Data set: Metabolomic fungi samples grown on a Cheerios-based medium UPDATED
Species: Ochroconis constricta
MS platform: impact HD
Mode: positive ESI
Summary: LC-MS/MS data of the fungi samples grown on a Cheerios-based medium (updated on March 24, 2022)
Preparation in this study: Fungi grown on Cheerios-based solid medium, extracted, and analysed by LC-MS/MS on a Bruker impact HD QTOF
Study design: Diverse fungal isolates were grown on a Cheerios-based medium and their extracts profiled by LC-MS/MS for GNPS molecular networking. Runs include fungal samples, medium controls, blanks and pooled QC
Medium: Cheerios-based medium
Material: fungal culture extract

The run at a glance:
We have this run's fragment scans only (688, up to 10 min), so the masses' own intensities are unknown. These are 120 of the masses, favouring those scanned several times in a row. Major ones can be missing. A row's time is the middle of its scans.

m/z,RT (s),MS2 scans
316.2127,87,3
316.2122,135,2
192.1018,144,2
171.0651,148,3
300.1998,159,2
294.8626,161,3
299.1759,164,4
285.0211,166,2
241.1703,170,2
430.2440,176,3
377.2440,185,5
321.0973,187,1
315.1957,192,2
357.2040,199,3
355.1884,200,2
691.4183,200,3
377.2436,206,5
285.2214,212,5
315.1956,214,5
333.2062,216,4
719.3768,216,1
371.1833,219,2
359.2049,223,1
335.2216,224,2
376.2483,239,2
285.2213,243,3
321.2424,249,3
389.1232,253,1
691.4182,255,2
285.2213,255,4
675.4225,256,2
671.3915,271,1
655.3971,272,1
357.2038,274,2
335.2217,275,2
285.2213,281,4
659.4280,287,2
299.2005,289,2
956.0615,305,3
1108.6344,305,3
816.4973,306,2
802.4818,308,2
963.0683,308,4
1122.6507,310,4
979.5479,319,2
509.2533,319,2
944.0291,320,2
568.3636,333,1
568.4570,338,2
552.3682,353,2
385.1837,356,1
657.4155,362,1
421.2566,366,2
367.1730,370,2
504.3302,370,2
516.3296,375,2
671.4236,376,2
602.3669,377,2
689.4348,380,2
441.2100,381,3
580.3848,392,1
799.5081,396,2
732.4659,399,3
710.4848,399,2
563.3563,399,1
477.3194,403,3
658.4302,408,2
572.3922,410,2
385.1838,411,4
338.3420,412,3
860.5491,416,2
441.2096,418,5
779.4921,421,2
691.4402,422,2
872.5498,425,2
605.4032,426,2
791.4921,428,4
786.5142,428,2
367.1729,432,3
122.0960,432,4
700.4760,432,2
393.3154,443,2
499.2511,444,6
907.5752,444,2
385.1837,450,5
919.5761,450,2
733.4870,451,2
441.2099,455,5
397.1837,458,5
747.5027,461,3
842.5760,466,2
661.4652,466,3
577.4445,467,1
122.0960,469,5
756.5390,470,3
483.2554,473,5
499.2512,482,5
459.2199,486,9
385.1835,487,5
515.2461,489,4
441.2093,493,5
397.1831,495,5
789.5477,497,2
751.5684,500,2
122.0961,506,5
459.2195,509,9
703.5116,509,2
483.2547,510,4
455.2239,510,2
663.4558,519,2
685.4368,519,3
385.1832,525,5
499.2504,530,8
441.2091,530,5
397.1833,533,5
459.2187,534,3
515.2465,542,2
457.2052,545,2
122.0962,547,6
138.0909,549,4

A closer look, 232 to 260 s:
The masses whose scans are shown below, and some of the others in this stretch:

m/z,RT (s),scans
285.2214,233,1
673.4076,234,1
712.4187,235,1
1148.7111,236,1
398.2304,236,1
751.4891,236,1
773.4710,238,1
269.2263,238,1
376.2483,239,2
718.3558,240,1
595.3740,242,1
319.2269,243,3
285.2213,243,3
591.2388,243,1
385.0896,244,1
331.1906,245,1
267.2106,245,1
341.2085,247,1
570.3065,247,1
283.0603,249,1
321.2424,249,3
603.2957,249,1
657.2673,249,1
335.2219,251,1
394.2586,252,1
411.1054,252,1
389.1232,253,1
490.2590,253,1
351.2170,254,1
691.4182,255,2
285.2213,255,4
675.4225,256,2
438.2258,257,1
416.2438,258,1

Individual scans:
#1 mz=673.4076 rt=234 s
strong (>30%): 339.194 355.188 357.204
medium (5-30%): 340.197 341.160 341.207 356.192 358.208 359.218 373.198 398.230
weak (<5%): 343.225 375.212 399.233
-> Ion C40H58NaO7+, likely [M+Na]+ of C40H58O7; structure open. (p = 0.95).
Assigned peaks: 398.230 C21H34O7+• | 373.198 C20H30NaO5+ | 359.218 C20H32NaO4+ | 355.188 C20H28NaO4+ | 341.207 C20H30NaO3+ | 341.160 C17H25O7+

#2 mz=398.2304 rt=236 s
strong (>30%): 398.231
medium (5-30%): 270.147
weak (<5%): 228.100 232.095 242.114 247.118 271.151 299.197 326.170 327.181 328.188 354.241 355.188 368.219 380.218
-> Ion C22H33NNaO4+, likely [M+Na]+ of C22H33NO4; structure open. This ion alone may not settle the call. (p = 0.75).
Assigned peaks: 398.231 C22H33NNaO4+ precursor | 380.218 C22H31NNaO3+ | 368.219 C21H31NNaO3+ | 355.188 C20H28NaO4+ | 354.241 C21H33NNaO2+ | 328.188 C18H27NNaO3+ | 299.197 C18H28NaO2+ | 270.147 C15H21NNaO2+ | 247.118 C12H18NNaO3+• | 242.114 C13H17NNaO2+ | 232.095 C11H15NNaO3+ | 228.100 C12H15NNaO2+

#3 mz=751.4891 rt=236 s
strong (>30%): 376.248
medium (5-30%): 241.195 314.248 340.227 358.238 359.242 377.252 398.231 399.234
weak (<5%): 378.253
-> Comes out with scan 2, and the two masses fit one molecule, C22H33NO4, as [M+Na]+ there and [2M+H]+ here. The ion is then C44H67N2O8+.
Assigned peaks: 398.231 C24H32NO4+ | 376.248 C22H34NO4+ | 358.238 C22H32NO3+ | 340.227 C22H30NO2+ | 314.248 C21H32NO+ | 241.195 C18H25+

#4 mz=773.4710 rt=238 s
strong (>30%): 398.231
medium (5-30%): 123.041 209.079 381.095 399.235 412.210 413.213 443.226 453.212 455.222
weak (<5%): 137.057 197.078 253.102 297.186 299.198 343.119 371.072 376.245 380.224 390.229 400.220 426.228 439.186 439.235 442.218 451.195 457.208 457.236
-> Elutes with scan 2, and together they fit one molecule, C22H33NO4, as [M+Na]+ there and [2M+Na]+ here. That would make the ion C44H66N2NaO8+.
Assigned peaks: 442.218 C23H33NNaO6+ | 426.228 C25H32NO5+ | 376.245 C20H35NNaO4+ | 371.072 C17H16NaO8+ | 137.057 C6H10NaO2+

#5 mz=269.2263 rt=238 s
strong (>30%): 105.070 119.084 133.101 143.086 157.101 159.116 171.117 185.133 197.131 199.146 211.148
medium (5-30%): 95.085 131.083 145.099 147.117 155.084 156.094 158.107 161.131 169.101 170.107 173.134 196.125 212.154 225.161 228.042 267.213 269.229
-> The ion is C20H29+.

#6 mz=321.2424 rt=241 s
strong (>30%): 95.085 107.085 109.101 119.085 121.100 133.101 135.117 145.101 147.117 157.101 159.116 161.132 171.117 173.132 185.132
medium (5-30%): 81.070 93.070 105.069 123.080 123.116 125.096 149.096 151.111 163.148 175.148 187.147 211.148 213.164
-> Ion C20H33O3+, likely [M+H]+ of C20H32O3; structure open. (p = 0.85).
Assigned peaks: 187.147 C14H19+ | 175.148 C13H19+ | 173.132 C13H17+ | 171.117 C13H15+ | 163.148 C12H19+ | 161.132 C12H17+ | 159.116 C12H15+ | 157.101 C12H13+ | 151.111 C10H15O+ | 149.096 C10H13O+ | 147.117 C11H15+ | 145.101 C11H13+ | 135.117 C10H15+ | 133.101 C10H13+ | 125.096 C8H13O+ | 123.116 C9H15+ | 123.080 C8H11O+ | 121.100 C9H13+ | 119.085 C9H11+ | 109.101 C8H13+ | 107.085 C8H11+ | 105.069 C8H9+ | 95.085 C7H11+ | 93.070 C7H9+ | 81.070 C6H9+

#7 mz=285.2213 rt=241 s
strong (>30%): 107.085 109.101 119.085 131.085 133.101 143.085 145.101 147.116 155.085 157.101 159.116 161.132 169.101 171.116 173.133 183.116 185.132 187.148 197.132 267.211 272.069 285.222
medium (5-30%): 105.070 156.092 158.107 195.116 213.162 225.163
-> The ion is C20H29O+. (p = 1.00).
Assigned peaks: 285.222 C20H29O+ precursor | 267.211 C20H27+ | 225.163 C17H21+ | 197.132 C15H17+ | 187.148 C14H19+ | 185.132 C14H17+ | 183.116 C14H15+ | 173.133 C13H17+ | 171.116 C13H15+ | 169.101 C13H13+ | 161.132 C12H17+ | 159.116 C12H15+ | 157.101 C12H13+ | 156.092 C12H12+• | 155.085 C12H11+ | 147.116 C11H15+ | 145.101 C11H13+ | 143.085 C11H11+ | 133.101 C10H13+ | 131.085 C10H11+ | 119.085 C9H11+ | 109.101 C8H13+ | 107.085 C8H11+ | 105.070 C8H9+

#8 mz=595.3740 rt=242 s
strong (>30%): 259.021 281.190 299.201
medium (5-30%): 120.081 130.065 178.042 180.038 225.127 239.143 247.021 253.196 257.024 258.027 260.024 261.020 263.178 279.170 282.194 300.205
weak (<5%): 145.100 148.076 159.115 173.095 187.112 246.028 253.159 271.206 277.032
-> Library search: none. No confident formula. Small ions: 130.065 C9H8N+, 120.081 C8H10N+. Commonly read as 130.065 (indole methylene), though other structures fit.

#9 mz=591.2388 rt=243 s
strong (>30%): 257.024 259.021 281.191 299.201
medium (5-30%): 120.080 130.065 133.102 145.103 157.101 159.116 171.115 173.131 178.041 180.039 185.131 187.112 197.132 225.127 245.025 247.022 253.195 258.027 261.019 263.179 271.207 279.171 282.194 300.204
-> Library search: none. No confident formula. Small ions: 157.101 C12H13+, 130.065 C9H8N+, 120.080 C8H10N+. Commonly read as 120.080 (phenylalanine immonium), though other structures fit.

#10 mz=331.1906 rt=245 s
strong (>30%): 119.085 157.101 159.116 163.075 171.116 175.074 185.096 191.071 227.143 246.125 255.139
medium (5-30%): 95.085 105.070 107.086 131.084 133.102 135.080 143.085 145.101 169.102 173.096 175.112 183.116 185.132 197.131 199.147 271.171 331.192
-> The ion is C20H27O4+. (p = 0.99).
Assigned peaks: 331.192 C20H27O4+ precursor | 246.125 C15H18O3+• | 227.143 C16H19O+ | 199.147 C15H19+ | 191.071 C11H11O3+ | 185.132 C14H17+ | 185.096 C13H13O+ | 175.112 C12H15O+ | 173.096 C12H13O+ | 171.116 C13H15+ | 169.102 C13H13+ | 163.075 C10H11O2+ | 159.116 C12H15+ | 157.101 C12H13+ | 145.101 C11H13+ | 143.085 C11H11+ | 135.080 C9H11O+ | 133.102 C10H13+ | 119.085 C9H11+ | 107.086 C8H11+ | 105.070 C8H9+ | 95.085 C7H11+

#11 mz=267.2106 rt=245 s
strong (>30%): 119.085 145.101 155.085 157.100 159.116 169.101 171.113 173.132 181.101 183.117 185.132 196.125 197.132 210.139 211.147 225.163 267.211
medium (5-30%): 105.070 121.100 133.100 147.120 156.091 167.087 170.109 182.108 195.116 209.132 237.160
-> Tentative composition C20H27+. (p = 0.83).
Assigned peaks: 267.211 C20H27+ precursor | 225.163 C17H21+ | 211.147 C16H19+ | 209.132 C16H17+ | 197.132 C15H17+ | 196.125 C15H16+• | 195.116 C15H15+ | 185.132 C14H17+ | 183.117 C14H15+ | 182.108 C14H14+• | 181.101 C14H13+ | 173.132 C13H17+ | 170.109 C13H14+• | 169.101 C13H13+ | 159.116 C12H15+ | 157.100 C12H13+ | 155.085 C12H11+ | 145.101 C11H13+ | 133.100 C10H13+ | 119.085 C9H11+ | 105.070 C8H9+

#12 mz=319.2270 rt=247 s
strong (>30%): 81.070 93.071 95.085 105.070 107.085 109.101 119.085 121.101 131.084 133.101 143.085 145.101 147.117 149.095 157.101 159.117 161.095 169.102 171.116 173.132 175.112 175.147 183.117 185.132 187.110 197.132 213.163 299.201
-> The ion is C20H31O3+. (p = 1.00).
Assigned peaks: 213.163 C16H21+ | 185.132 C14H17+ | 175.147 C13H19+ | 175.112 C12H15O+ | 173.132 C13H17+ | 171.116 C13H15+ | 169.102 C13H13+ | 161.095 C11H13O+ | 159.117 C12H15+ | 157.101 C12H13+ | 149.095 C10H13O+ | 147.117 C11H15+ | 145.101 C11H13+ | 143.085 C11H11+ | 133.101 C10H13+ | 131.084 C10H11+ | 121.101 C9H13+ | 119.085 C9H11+ | 109.101 C8H13+ | 107.085 C8H11+ | 105.070 C8H9+ | 95.085 C7H11+ | 93.071 C7H9+ | 81.070 C6H9+

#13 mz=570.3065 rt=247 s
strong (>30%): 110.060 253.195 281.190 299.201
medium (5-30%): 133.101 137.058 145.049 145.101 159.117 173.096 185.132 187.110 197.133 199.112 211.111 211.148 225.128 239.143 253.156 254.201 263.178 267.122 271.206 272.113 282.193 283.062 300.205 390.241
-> Tentative composition C32H44NO8+. (p = 0.83).
Chance of each structure for C32H40O8 [M+NH4]+: CC(=O)OCC1=CC2C(OC(=O)C(O)c3ccccc3)C(C)CC2(OC(C)=O)C(=O)C(C)=CC2C(CC1)C2(C)C, p=0.15 | none of these, p=0.85
Assigned peaks: 390.241 C26H32NO2+ | 299.201 C20H27O2+ | 281.190 C20H25O+ | 272.113 C12H18NO6+ | 271.206 C19H27O+ | 267.122 C14H19O5+ | 253.195 C19H25+ | 239.143 C17H19O+ | 225.128 C16H17O+ | 211.148 C16H19+ | 211.111 C15H15O+ | 199.112 C14H15O+ | 197.133 C15H17+ | 185.132 C14H17+ | 173.096 C12H13O+ | 159.117 C12H15+ | 145.101 C11H13+ | 145.049 C6H9O4+ | 133.101 C10H13+ | 110.060 C6H8NO+

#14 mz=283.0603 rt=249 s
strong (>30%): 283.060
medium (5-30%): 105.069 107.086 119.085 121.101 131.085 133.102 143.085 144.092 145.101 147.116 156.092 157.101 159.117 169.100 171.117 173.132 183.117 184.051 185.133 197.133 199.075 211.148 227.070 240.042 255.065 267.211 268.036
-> The ion is C16H11O5+.

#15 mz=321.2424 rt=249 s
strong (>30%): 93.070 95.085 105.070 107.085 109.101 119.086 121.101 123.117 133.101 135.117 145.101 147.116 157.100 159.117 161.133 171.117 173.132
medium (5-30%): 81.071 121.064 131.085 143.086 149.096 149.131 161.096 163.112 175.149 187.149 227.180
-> The ion is C20H33O3+. (p = 1.00).
Assigned peaks: 187.149 C14H19+ | 175.149 C13H19+ | 173.132 C13H17+ | 171.117 C13H15+ | 163.112 C11H15O+ | 161.133 C12H17+ | 161.096 C11H13O+ | 159.117 C12H15+ | 157.100 C12H13+ | 149.131 C11H17+ | 149.096 C10H13O+ | 147.116 C11H15+ | 145.101 C11H13+ | 143.086 C11H11+ | 135.117 C10H15+ | 133.101 C10H13+ | 131.085 C10H11+ | 123.117 C9H15+ | 121.101 C9H13+ | 121.064 C8H9O+ | 119.086 C9H11+ | 109.101 C8H13+ | 107.085 C8H11+ | 105.070 C8H9+ | 95.085 C7H11+ | 93.070 C7H9+ | 81.071 C6H9+

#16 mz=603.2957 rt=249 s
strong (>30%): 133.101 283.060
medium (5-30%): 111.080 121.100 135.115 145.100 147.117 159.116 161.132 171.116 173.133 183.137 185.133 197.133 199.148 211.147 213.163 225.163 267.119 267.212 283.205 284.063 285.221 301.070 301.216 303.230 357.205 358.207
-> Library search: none. Candidate ion formulas, none certain: C31H48NaO8S+ 0.18. Small ions: 173.133 C13H17+, 171.116 C13H15+, 161.132 C12H17+, 159.116 C12H15+, 147.117 C11H15+, 145.100 C11H13+, 133.101 C10H13+, 121.100 C9H13+, 111.080 C7H11O+.

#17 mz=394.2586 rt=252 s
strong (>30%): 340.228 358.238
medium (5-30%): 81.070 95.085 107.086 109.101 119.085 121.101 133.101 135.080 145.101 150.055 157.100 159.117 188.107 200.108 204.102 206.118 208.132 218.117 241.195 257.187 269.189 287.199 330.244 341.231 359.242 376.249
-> The ion is C22H36NO5+. (p = 0.99).
Assigned peaks: 376.249 C22H34NO4+ | 358.238 C22H32NO3+ | 340.228 C22H30NO2+ | 269.189 C19H25O+ | 241.195 C18H25+ | 218.117 C13H16NO2+ | 208.132 C12H18NO2+ | 206.118 C12H16NO2+ | 204.102 C12H14NO2+ | 200.108 C13H14NO+ | 188.107 C12H14NO+ | 159.117 C12H15+ | 157.100 C12H13+ | 150.055 C8H8NO2+ | 145.101 C11H13+ | 135.080 C9H11O+ | 133.101 C10H13+ | 121.101 C9H13+ | 119.085 C9H11+ | 109.101 C8H13+ | 107.086 C8H11+ | 95.085 C7H11+ | 81.070 C6H9+

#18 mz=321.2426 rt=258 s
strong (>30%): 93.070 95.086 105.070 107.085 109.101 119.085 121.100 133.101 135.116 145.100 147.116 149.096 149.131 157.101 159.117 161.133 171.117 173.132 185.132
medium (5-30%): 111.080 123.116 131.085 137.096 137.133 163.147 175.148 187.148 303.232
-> The ion is C20H33O3+. (p = 1.00).
Assigned peaks: 303.232 C20H31O2+ | 187.148 C14H19+ | 175.148 C13H19+ | 173.132 C13H17+ | 171.117 C13H15+ | 163.147 C12H19+ | 161.133 C12H17+ | 159.117 C12H15+ | 157.101 C12H13+ | 149.096 C10H13O+ | 147.116 C11H15+ | 137.133 C10H17+ | 137.096 C9H13O+ | 135.116 C10H15+ | 133.101 C10H13+ | 131.085 C10H11+ | 123.116 C9H15+ | 121.100 C9H13+ | 119.085 C9H11+ | 111.080 C7H11O+ | 109.101 C8H13+ | 107.085 C8H11+ | 105.070 C8H9+ | 95.086 C7H11+ | 93.070 C7H9+

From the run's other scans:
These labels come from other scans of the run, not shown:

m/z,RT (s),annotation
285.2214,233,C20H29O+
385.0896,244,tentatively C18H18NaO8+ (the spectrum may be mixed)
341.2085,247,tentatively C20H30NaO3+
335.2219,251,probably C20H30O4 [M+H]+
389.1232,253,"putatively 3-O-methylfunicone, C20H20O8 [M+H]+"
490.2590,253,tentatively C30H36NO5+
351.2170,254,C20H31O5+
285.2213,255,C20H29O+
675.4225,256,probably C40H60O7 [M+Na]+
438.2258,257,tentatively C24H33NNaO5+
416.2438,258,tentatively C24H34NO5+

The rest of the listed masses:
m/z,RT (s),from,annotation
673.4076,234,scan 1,probably C40H58O7 [M+Na]+
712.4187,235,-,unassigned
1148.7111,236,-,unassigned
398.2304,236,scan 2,probably C22H33NO4 [M+Na]+
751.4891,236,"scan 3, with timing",probably [2M+H]+ of the molecule that gives 398.2304 (C22H33NO4)
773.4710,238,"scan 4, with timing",probably [2M+Na]+ of the molecule that gives 398.2304 (C22H33NO4)
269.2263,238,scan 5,probably C20H29+
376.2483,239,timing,probably [M+H]+ of the molecule that gives 398.2304 (C22H33NO4)
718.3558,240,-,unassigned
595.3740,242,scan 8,unassigned
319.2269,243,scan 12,C20H31O3+
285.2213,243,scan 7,C20H29O+
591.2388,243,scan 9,unassigned
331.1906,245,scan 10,C20H27O4+
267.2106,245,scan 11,tentatively C20H27+
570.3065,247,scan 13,tentatively C32H44NO8+
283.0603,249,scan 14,probably C16H11O5+
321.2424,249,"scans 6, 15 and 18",probably C20H32O3 [M+H]+
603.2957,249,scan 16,unassigned
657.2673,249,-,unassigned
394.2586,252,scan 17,C22H36NO5+
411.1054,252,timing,probably [M+Na]+ of the molecule that gives 389.1232 (putatively 3-O-methylfunicone)
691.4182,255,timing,probably [2M+Na]+ of the molecule that gives 335.2219 (C20H30O4)

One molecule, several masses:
- At 236 s, 4 masses probably come from one molecule, C22H33NO4: 398.2304 [M+Na]+, 376.2483 [M+H]+, 751.4891 [2M+H]+ and 773.4710 [2M+Na]+.
- At 251 s, 2 masses probably come from one molecule, C20H30O4: 335.2219 [M+H]+ and 691.4182 [2M+Na]+.
- At 253 s, 2 masses probably come from one molecule, putatively 3-O-methylfunicone (C20H20O8): 389.1232 [M+H]+ and 411.1054 [M+Na]+.